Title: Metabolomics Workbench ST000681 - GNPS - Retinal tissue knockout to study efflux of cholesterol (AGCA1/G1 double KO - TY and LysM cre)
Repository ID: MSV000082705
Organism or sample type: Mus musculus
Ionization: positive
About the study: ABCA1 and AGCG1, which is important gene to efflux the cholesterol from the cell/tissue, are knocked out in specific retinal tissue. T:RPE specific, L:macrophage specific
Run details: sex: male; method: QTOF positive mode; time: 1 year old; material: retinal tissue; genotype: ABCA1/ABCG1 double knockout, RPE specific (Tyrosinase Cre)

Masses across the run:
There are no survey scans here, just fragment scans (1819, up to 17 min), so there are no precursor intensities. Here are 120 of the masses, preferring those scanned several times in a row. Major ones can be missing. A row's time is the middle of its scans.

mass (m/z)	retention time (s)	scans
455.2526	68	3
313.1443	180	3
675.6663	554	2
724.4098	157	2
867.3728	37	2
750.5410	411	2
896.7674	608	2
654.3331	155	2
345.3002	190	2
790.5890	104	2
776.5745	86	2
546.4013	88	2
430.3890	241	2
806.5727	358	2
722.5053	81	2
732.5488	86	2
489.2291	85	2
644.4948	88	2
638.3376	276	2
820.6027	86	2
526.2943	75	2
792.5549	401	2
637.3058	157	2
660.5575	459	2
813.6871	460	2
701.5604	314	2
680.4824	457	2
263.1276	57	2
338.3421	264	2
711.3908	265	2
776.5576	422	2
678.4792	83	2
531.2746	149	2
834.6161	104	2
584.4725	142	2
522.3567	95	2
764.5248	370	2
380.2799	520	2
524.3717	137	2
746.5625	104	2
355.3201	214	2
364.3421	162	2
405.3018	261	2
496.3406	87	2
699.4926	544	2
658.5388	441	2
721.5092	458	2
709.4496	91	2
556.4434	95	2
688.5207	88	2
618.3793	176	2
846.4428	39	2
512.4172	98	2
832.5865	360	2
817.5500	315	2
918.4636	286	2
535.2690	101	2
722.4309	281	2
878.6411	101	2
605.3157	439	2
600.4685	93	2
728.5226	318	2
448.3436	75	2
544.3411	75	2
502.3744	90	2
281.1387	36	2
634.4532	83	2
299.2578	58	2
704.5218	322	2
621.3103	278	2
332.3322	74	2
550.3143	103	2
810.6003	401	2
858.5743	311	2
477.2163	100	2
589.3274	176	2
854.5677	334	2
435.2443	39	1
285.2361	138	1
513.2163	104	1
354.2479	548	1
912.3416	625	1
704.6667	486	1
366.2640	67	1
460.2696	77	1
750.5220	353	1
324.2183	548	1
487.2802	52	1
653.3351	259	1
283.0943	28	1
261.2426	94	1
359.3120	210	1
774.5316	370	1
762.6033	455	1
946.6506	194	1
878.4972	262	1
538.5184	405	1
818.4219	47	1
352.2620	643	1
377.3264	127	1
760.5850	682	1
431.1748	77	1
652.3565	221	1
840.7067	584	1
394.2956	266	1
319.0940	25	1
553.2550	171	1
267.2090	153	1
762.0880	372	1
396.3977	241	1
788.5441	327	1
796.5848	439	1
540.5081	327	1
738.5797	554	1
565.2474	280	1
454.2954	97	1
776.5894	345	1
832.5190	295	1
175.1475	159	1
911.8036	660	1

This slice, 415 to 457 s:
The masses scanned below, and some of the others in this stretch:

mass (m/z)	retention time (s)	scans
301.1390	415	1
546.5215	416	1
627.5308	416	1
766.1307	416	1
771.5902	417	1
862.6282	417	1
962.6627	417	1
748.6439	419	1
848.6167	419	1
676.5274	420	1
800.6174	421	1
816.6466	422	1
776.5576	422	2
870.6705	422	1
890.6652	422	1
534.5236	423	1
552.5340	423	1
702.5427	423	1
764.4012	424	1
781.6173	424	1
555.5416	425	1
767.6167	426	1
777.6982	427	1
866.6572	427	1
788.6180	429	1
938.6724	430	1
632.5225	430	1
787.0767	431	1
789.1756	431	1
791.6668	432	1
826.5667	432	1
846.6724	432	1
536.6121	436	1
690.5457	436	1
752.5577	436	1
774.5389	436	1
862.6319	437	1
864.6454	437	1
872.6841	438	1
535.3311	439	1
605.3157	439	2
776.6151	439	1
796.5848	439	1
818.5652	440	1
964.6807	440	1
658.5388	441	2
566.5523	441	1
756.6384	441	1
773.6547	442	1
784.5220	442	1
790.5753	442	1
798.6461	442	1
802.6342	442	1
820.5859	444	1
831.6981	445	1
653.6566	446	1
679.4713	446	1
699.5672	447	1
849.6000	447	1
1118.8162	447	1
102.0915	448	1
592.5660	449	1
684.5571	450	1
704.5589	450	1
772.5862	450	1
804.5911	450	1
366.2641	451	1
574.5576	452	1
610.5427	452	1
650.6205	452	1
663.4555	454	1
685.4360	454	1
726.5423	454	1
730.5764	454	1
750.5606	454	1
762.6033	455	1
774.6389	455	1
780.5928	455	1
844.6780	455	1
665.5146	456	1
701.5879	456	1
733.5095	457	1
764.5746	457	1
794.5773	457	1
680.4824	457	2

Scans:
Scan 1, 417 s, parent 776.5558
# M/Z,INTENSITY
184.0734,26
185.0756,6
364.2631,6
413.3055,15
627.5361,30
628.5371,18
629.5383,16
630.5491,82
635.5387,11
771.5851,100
Tentative composition C45H79NO7P+. This scan alone may not settle the call.
Annotated peaks: 635.5387 C43H71O3+ | 627.5361 C41H71O4+ | 184.0734 C5H15NO4P+

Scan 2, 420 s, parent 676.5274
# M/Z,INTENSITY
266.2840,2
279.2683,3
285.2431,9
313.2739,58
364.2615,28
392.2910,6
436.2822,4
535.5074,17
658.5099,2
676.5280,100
[M+H]+ of C37H74NO7P. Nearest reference: PE O-32:1; the fit is partial.
Annotated peaks: 676.5280 C37H75NO7P+ precursor | 392.2910 C20H43NO4P+ | 313.2739 C19H37O3+ | 285.2431 C17H33O3+ | 266.2840 C18H36N+

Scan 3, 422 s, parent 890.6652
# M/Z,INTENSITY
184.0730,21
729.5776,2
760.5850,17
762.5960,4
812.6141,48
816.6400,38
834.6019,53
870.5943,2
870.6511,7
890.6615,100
Mass differences fit C4H8 to 834.6019, C6H6 to 812.6141.

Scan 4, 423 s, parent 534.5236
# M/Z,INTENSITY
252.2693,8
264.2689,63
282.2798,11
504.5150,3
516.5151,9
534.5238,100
Ion formula C35H68NO2+; adduct and structure open.
Annotated peaks: 534.5238 C35H68NO2+ precursor | 516.5151 C35H66NO+ (H2O lost) | 504.5150 C34H66NO+ (CH2O lost) | 282.2798 C18H36NO+ | 264.2689 C18H34N+ | 252.2693 C17H34N+

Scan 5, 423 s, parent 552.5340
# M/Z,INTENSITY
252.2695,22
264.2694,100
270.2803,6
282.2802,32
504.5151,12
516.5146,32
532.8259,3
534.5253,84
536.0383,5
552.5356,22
[M+H]+ of Cer 18:1;O2/17:0, C35H69NO3 (rule-based lipid annotation).
Annotated peaks: 552.5356 C35H70NO3+ precursor | 534.5253 C35H68NO2+ (H2O lost) | 516.5146 C35H66NO+ (2 H2O lost) | 504.5151 C34H66NO+ (CH4O2 lost) | 282.2802 C18H36NO+ | 270.2803 C17H36NO+ | 264.2694 C18H34N+ | 252.2695 C17H34N+

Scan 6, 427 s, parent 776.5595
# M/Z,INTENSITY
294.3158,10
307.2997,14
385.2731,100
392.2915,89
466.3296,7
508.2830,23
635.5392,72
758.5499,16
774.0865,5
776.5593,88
Tentatively the lipid PE O-40:7 (C45H78NO7P, [M+H]+).
Annotated peaks: 776.5593 C45H79NO7P+ precursor | 758.5499 C45H77NO6P+ (H2O lost) | 635.5392 C43H71O3+ | 508.2830 C27H43NO6P+ | 392.2915 C20H43NO4P+ | 307.2997 C21H39O+ | 294.3158 C20H40N+

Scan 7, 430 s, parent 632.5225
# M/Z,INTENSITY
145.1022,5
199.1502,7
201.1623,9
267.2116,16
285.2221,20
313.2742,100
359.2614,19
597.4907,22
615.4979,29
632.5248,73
The fragments point to diacylglycerol: DG 16:0_20:5, C39H66O5, [M+NH4]+.
Annotated peaks: 632.5248 C39H70NO5+ precursor | 615.4979 C39H67O5+ (NH3 lost) | 597.4907 C39H65O4+ (H2O + NH3 lost) | 313.2742 C19H37O3+ | 285.2221 C20H29O+ | 267.2116 C20H27+ | 201.1623 C15H21+ | 145.1022 C11H13+

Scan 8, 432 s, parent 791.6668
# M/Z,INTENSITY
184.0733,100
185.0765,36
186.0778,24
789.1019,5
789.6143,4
Tentative composition C44H92N2O7P+.
Annotated peaks: 184.0733 C5H15NO4P+

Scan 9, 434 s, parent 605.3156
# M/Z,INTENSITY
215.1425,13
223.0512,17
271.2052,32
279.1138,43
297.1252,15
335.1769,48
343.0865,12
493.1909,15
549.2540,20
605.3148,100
Tentative: Bis (2,4-di-tert-butylphenyl) pentaerythritol diphosphite (C33H50O6P2, [M+H]+), CC(C)(C)c1ccc(OP2OCC3(CO2)COP(Oc2ccc(C(C)(C)C)cc2C(C)(C)C)OC3)c(C(C)(C)C)c1, or a close isomer.
Annotated peaks: 605.3148 C33H51O6P2+ precursor | 271.2052 C19H27O+ | 215.1425 C15H19O+

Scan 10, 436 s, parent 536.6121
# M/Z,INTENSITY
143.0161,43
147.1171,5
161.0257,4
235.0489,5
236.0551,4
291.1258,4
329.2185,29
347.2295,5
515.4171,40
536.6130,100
Fragments with one fitting formula: 147.1171 C11H15+.

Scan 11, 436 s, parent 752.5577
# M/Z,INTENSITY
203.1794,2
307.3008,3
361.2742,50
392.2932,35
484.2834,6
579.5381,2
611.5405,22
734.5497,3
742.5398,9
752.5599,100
Ion formula C43H79NO7P+; adduct and structure open.
Annotated peaks: 752.5599 C43H79NO7P+ precursor | 734.5497 C43H77NO6P+ (H2O lost) | 611.5405 C41H71O3+ | 484.2834 C25H43NO6P+ | 361.2742 C23H37O3+ | 307.3008 C21H39O+ | 203.1794 C15H23+

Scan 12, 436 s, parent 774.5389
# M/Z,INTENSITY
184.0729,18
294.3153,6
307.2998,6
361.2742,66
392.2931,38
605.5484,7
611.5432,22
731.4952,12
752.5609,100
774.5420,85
Ion formula C43H78NNaO7P+; adduct and structure open. Likely class: Glycerophospholipids. This ion alone may not settle the call.
Annotated peaks: 774.5420 C43H78NNaO7P+ precursor | 731.4952 C41H73NaO7P+ (C2H5N lost) | 611.5432 C41H71O3+ | 307.2998 C21H39O+ | 294.3153 C20H40N+

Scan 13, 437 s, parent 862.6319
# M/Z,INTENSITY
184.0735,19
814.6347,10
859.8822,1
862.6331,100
C50H89NO8P+; most likely C50H88NO8P as [M+H]+. No structure assigned.
Annotated peaks: 862.6331 C50H89NO8P+ precursor | 184.0735 C5H15NO4P+

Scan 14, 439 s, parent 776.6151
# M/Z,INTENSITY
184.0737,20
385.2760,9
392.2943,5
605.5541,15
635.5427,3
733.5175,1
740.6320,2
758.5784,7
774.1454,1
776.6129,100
Level 3: PC 35:0 | C43H86NO8P | [M+H]+.
Annotated peaks: 776.6129 C43H87NO8P+ precursor | 184.0737 C5H15NO4P+

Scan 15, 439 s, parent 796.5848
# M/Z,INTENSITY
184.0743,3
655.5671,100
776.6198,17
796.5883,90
[M+H]+ of PE 40:4, C45H82NO8P (rule-based lipid annotation).
Annotated peaks: 796.5883 C45H83NO8P+ precursor | 655.5671 C43H75O4+

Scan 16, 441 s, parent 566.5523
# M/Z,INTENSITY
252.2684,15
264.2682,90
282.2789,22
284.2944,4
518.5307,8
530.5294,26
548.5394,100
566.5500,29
ceramide; Cer 18:1;O2/18:0; C36H71NO3; [M+H]+.
Annotated peaks: 566.5500 C36H72NO3+ precursor | 548.5394 C36H70NO2+ (H2O lost) | 530.5294 C36H68NO+ (2 H2O lost) | 518.5307 C35H68NO+ (CH4O2 lost) | 282.2789 C18H36NO+ | 264.2682 C18H34N+ | 252.2684 C17H34N+

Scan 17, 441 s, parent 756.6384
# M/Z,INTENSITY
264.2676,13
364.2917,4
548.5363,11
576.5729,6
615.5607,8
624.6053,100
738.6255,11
[M+H]+ of HexCer 38:1;O2, C44H85NO8.
Annotated peaks: 738.6255 C44H84NO7+ (H2O lost) | 624.6053 C43H78NO+ | 615.5607 C37H75O6+ | 576.5729 C38H74NO2+ | 548.5363 C36H70NO2+ | 264.2676 C18H34N+

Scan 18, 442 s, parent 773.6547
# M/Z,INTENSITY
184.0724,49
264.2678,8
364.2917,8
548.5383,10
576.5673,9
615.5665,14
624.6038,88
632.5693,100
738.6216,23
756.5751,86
Tentative composition C44H90N2O6P+.

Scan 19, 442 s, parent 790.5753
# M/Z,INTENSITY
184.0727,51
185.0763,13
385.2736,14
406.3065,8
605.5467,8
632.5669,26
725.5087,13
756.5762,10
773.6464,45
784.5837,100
ether phosphatidylcholine; PC O-38:7; C46H80NO7P; [M+H]+.
Annotated peaks: 406.3065 C21H45NO4P+ | 184.0727 C5H15NO4P+

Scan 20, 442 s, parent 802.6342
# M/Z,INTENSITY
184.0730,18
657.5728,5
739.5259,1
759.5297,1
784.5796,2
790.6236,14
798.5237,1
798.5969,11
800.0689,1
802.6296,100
phosphatidylcholine; PC 37:1; C45H88NO8P; [M+H]+.
Annotated peaks: 802.6296 C45H89NO8P+ precursor | 184.0730 C5H15NO4P+

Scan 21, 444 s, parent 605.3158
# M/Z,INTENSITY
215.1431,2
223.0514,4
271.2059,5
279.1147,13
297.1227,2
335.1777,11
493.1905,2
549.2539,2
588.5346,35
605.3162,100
Ion formula C33H51O6P2+; adduct and structure open.

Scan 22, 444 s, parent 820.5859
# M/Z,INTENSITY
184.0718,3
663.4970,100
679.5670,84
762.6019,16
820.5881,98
Fragments are those of a phosphatidylethanolamine. Mass fits PE 42:6, C47H82NO8P, as [M+H]+.
Annotated peaks: 820.5881 C47H83NO8P+ precursor | 679.5670 C45H75O4+ | 663.4970 C36H72O8P+

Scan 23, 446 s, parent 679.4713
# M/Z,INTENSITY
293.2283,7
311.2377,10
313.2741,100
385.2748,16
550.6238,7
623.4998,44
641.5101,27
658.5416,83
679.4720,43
Tentative composition C41H68KO5+.
Annotated peaks: 679.4720 C41H68KO5+ precursor | 623.4998 C41H67O4+ (HKO lost) | 385.2748 C25H37O3+ | 313.2741 C19H37O3+ | 311.2377 C22H31O+ | 293.2283 C22H29+

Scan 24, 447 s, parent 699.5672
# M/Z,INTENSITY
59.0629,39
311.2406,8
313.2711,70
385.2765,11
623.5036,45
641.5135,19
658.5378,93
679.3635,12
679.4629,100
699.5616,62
Ion formula C43H75N2O5+; adduct and structure open. This ion alone may not settle the call.
Annotated peaks: 699.5616 C43H75N2O5+ precursor | 658.5378 C41H72NO5+ (C2H3N lost) | 641.5135 C41H69O5+ (C2H6N2 lost) | 623.5036 C41H67O4+ (C2H8N2O lost) | 385.2765 C25H37O3+ | 313.2711 C19H37O3+

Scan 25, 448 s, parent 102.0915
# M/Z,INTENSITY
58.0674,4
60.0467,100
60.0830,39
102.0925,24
Tentative composition C5H12NO+.

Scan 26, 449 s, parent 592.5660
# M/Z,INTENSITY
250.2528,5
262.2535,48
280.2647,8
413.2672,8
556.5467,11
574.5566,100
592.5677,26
Tentatively the lipid Cer 38:2;O2 (C38H73NO3, [M+H]+).
Annotated peaks: 592.5677 C38H74NO3+ precursor | 574.5566 C38H72NO2+ (H2O lost) | 556.5467 C38H70NO+ (2 H2O lost) | 280.2647 C18H34NO+ | 262.2535 C18H32N+ | 250.2528 C17H32N+

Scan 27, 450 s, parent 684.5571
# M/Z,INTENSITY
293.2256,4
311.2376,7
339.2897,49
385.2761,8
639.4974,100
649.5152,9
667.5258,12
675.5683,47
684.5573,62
diacylglycerol; DG 18:1_22:6; C43H70O5; [M+NH4]+.
Annotated peaks: 684.5573 C43H74NO5+ precursor | 667.5258 C43H71O5+ (NH3 lost) | 649.5152 C43H69O4+ (H2O + NH3 lost) | 639.4974 C41H67O5+ (C2H7N lost) | 385.2761 C25H37O3+ | 339.2897 C21H39O3+ | 311.2376 C22H31O+

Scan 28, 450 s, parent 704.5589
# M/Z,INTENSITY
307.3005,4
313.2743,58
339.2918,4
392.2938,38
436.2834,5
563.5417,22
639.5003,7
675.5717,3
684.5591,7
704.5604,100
Ion formula C39H79NO7P+; adduct and structure open.
Annotated peaks: 704.5604 C39H79NO7P+ precursor | 563.5417 C37H71O3+ | 436.2834 C21H43NO6P+ | 392.2938 C20H43NO4P+ | 313.2743 C19H37O3+ | 307.3005 C21H39O+

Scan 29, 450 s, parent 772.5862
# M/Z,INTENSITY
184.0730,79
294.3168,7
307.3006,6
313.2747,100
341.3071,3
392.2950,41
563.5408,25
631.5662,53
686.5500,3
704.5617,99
Ion formula C43H83NO8P+; adduct and structure open. Likely class: Glycerophospholipids.
Annotated peaks: 704.5617 C39H79NO7P+ (C4H4O lost) | 631.5662 C41H75O4+ | 563.5408 C37H71O3+ | 313.2747 C19H37O3+ | 307.3006 C21H39O+ | 294.3168 C20H40N+ | 184.0730 C5H15NO4P+

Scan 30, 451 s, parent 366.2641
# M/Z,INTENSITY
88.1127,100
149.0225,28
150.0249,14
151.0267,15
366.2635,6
Candidate ion formulas, none certain: C21H36NO4+ 0.67. Assuming C21H36NO4+: peaks explained: 149.0225 C8H5O3+, 88.1127 C5H14N+.

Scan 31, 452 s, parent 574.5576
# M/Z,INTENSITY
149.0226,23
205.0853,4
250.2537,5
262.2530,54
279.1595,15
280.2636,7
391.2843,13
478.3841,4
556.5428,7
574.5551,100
Tentatively the lipid Cer 38:2;O2 (C38H73NO3, [M+H-H2O]+).
Annotated peaks: 574.5551 C38H72NO2+ precursor | 556.5428 C38H70NO+ (H2O lost) | 280.2636 C18H34NO+ | 262.2530 C18H32N+ | 250.2537 C17H32N+

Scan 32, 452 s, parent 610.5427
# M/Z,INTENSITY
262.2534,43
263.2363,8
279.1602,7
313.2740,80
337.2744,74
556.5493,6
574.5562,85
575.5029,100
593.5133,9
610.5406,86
Ion formula C37H72NO5+; adduct and structure open.
Annotated peaks: 610.5406 C37H72NO5+ precursor | 593.5133 C37H69O5+ (NH3 lost) | 575.5029 C37H67O4+ (H2O + NH3 lost) | 337.2744 C21H37O3+ | 313.2740 C19H37O3+ | 279.1602 C16H23O4+ | 263.2363 C18H31O+ | 262.2534 C18H32N+

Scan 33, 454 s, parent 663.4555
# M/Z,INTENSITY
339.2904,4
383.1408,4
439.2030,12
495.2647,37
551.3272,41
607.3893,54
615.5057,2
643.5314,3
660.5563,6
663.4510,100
Neutral formula C42H63O4P ([M+H]+); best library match Tris(2,4-di-tert-butylphenyl)phosphate, SMILES CC(C)(C)c1ccc(OP(=O)(Oc2ccc(C(C)(C)C)cc2C(C)(C)C)Oc2ccc(C(C)(C)C)cc2C(C)(C)C)c(C(C)(C)C)c1.
Annotated peaks: 663.4510 C42H64O4P+ precursor | 607.3893 C38H56O4P+ (C4H8 lost) | 551.3272 C34H48O4P+ | 495.2647 C30H40O4P+ | 439.2030 C26H32O4P+ | 383.1408 C22H24O4P+

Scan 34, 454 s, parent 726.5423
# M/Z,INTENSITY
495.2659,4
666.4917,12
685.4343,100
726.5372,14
Ion formula C39H78NNaO7P+; adduct and structure open. This ion alone may not settle the call. Much of the strong signal is not assigned to this ion.

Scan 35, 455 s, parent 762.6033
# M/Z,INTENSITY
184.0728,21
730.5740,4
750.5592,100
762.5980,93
Tentative composition C42H85NO8P+.

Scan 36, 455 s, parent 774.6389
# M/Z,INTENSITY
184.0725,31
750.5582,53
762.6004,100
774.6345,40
Tentative composition C44H89NO7P+. Much of the strong signal is not assigned to this ion.

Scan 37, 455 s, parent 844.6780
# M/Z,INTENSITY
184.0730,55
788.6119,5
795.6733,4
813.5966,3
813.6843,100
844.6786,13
[M+H]+ of PC 40:1, C48H94NO8P (rule-based lipid annotation).
Annotated peaks: 844.6786 C48H95NO8P+ precursor | 788.6119 C44H87NO8P+ (C4H8 lost) | 184.0730 C5H15NO4P+

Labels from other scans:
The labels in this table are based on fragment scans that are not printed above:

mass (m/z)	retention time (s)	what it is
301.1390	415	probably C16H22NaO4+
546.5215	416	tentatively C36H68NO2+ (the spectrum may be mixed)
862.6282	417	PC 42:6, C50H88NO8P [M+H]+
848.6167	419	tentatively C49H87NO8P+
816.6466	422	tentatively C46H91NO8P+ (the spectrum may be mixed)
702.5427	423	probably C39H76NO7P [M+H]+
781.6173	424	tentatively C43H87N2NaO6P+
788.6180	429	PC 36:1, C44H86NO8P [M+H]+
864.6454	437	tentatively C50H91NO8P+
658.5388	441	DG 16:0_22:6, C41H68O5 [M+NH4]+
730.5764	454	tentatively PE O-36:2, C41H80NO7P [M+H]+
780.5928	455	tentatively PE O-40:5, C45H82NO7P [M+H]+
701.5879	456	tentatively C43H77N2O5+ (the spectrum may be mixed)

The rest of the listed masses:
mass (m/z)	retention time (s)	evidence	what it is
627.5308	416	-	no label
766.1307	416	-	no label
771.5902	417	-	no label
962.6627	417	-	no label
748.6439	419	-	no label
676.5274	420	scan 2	tentatively PE O-32:1 or an isomer, C37H74NO7P [M+H]+
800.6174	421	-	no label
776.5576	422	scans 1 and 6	tentatively PE O-40:7, C45H78NO7P [M+H]+
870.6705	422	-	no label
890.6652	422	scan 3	no label
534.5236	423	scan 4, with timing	probably [M+H-H2O]+ of the molecule that gives 552.5340 (Cer 18:1;O2/17:0)
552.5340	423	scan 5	Cer 18:1;O2/17:0, C35H69NO3 [M+H]+
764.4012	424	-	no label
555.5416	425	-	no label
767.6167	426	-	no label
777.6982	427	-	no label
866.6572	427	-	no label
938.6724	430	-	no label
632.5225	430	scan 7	DG 16:0_20:5, C39H66O5 [M+NH4]+
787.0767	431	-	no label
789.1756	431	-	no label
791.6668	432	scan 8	tentatively C44H92N2O7P+
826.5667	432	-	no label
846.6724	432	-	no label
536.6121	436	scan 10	no label
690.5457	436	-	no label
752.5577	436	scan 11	C43H79NO7P+
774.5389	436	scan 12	probably C43H78NNaO7P+
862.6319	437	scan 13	probably C50H88NO8P [M+H]+
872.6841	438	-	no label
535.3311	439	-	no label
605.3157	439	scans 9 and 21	tentatively Bis (2,4-di-tert-butylphenyl) pentaerythritol diphosphite or an isomer, C33H50O6P2 [M+H]+, usually a lab contaminant
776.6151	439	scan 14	PC 35:0, C43H86NO8P [M+H]+
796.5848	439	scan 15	PE 40:4, C45H82NO8P [M+H]+
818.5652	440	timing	probably [M+Na]+ of the molecule that gives 796.5848 (PE 40:4)
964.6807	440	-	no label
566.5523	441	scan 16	Cer 18:1;O2/18:0, C36H71NO3 [M+H]+
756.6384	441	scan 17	HexCer 38:1;O2, C44H85NO8 [M+H]+
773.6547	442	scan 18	tentatively C44H90N2O6P+
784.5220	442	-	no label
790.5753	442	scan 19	PC O-38:7, C46H80NO7P [M+H]+
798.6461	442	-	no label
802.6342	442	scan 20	PC 37:1, C45H88NO8P [M+H]+
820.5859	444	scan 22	PE 42:6, C47H82NO8P [M+H]+
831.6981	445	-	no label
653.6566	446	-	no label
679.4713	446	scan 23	tentatively C41H68KO5+
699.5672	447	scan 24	probably C43H75N2O5+
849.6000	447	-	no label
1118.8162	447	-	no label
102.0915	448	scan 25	tentatively C5H12NO+
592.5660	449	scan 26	tentatively Cer 38:2;O2, C38H73NO3 [M+H]+
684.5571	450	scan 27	DG 18:1_22:6, C43H70O5 [M+NH4]+
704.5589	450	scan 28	C39H79NO7P+
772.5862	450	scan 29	C43H83NO8P+
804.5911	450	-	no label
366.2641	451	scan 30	no label
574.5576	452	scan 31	tentatively Cer 38:2;O2, C38H73NO3 [M+H-H2O]+
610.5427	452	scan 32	C37H72NO5+
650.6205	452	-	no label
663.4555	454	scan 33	putatively Tris(2,4-di-tert-butylphenyl)phosphate, C42H63O4P [M+H]+, usually a lab contaminant
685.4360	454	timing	probably [M+Na]+ of the molecule that gives 663.4555 (putatively Tris(2,4-di-tert-butylphenyl)phosphate), usually a lab contaminant
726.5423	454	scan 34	probably C39H78NNaO7P+ (the spectrum may be mixed)
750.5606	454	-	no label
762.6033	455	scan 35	tentatively C42H85NO8P+
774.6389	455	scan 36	tentatively C44H89NO7P+ (the spectrum may be mixed)
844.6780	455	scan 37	PC 40:1, C48H94NO8P [M+H]+
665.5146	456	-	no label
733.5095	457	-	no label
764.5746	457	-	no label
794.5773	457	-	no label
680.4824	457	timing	probably [M+NH4]+ of the molecule that gives 663.4555 (putatively Tris(2,4-di-tert-butylphenyl)phosphate), usually a lab contaminant

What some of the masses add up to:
- At 423 s, 2 masses probably come from one molecule, Cer 18:1;O2/17:0 (C35H69NO3): 552.5340 [M+H]+ and 534.5236 [M+H-H2O]+.
- At 439 s, 2 masses probably come from one molecule, PE 40:4 (C45H82NO8P): 796.5848 [M+H]+ and 818.5652 [M+Na]+.
- At 454 s, 3 masses probably come from one molecule, putatively Tris(2,4-di-tert-butylphenyl)phosphate (C42H63O4P), usually a lab contaminant: 663.4555 [M+H]+, 685.4360 [M+Na]+ and 680.4824 [M+NH4]+.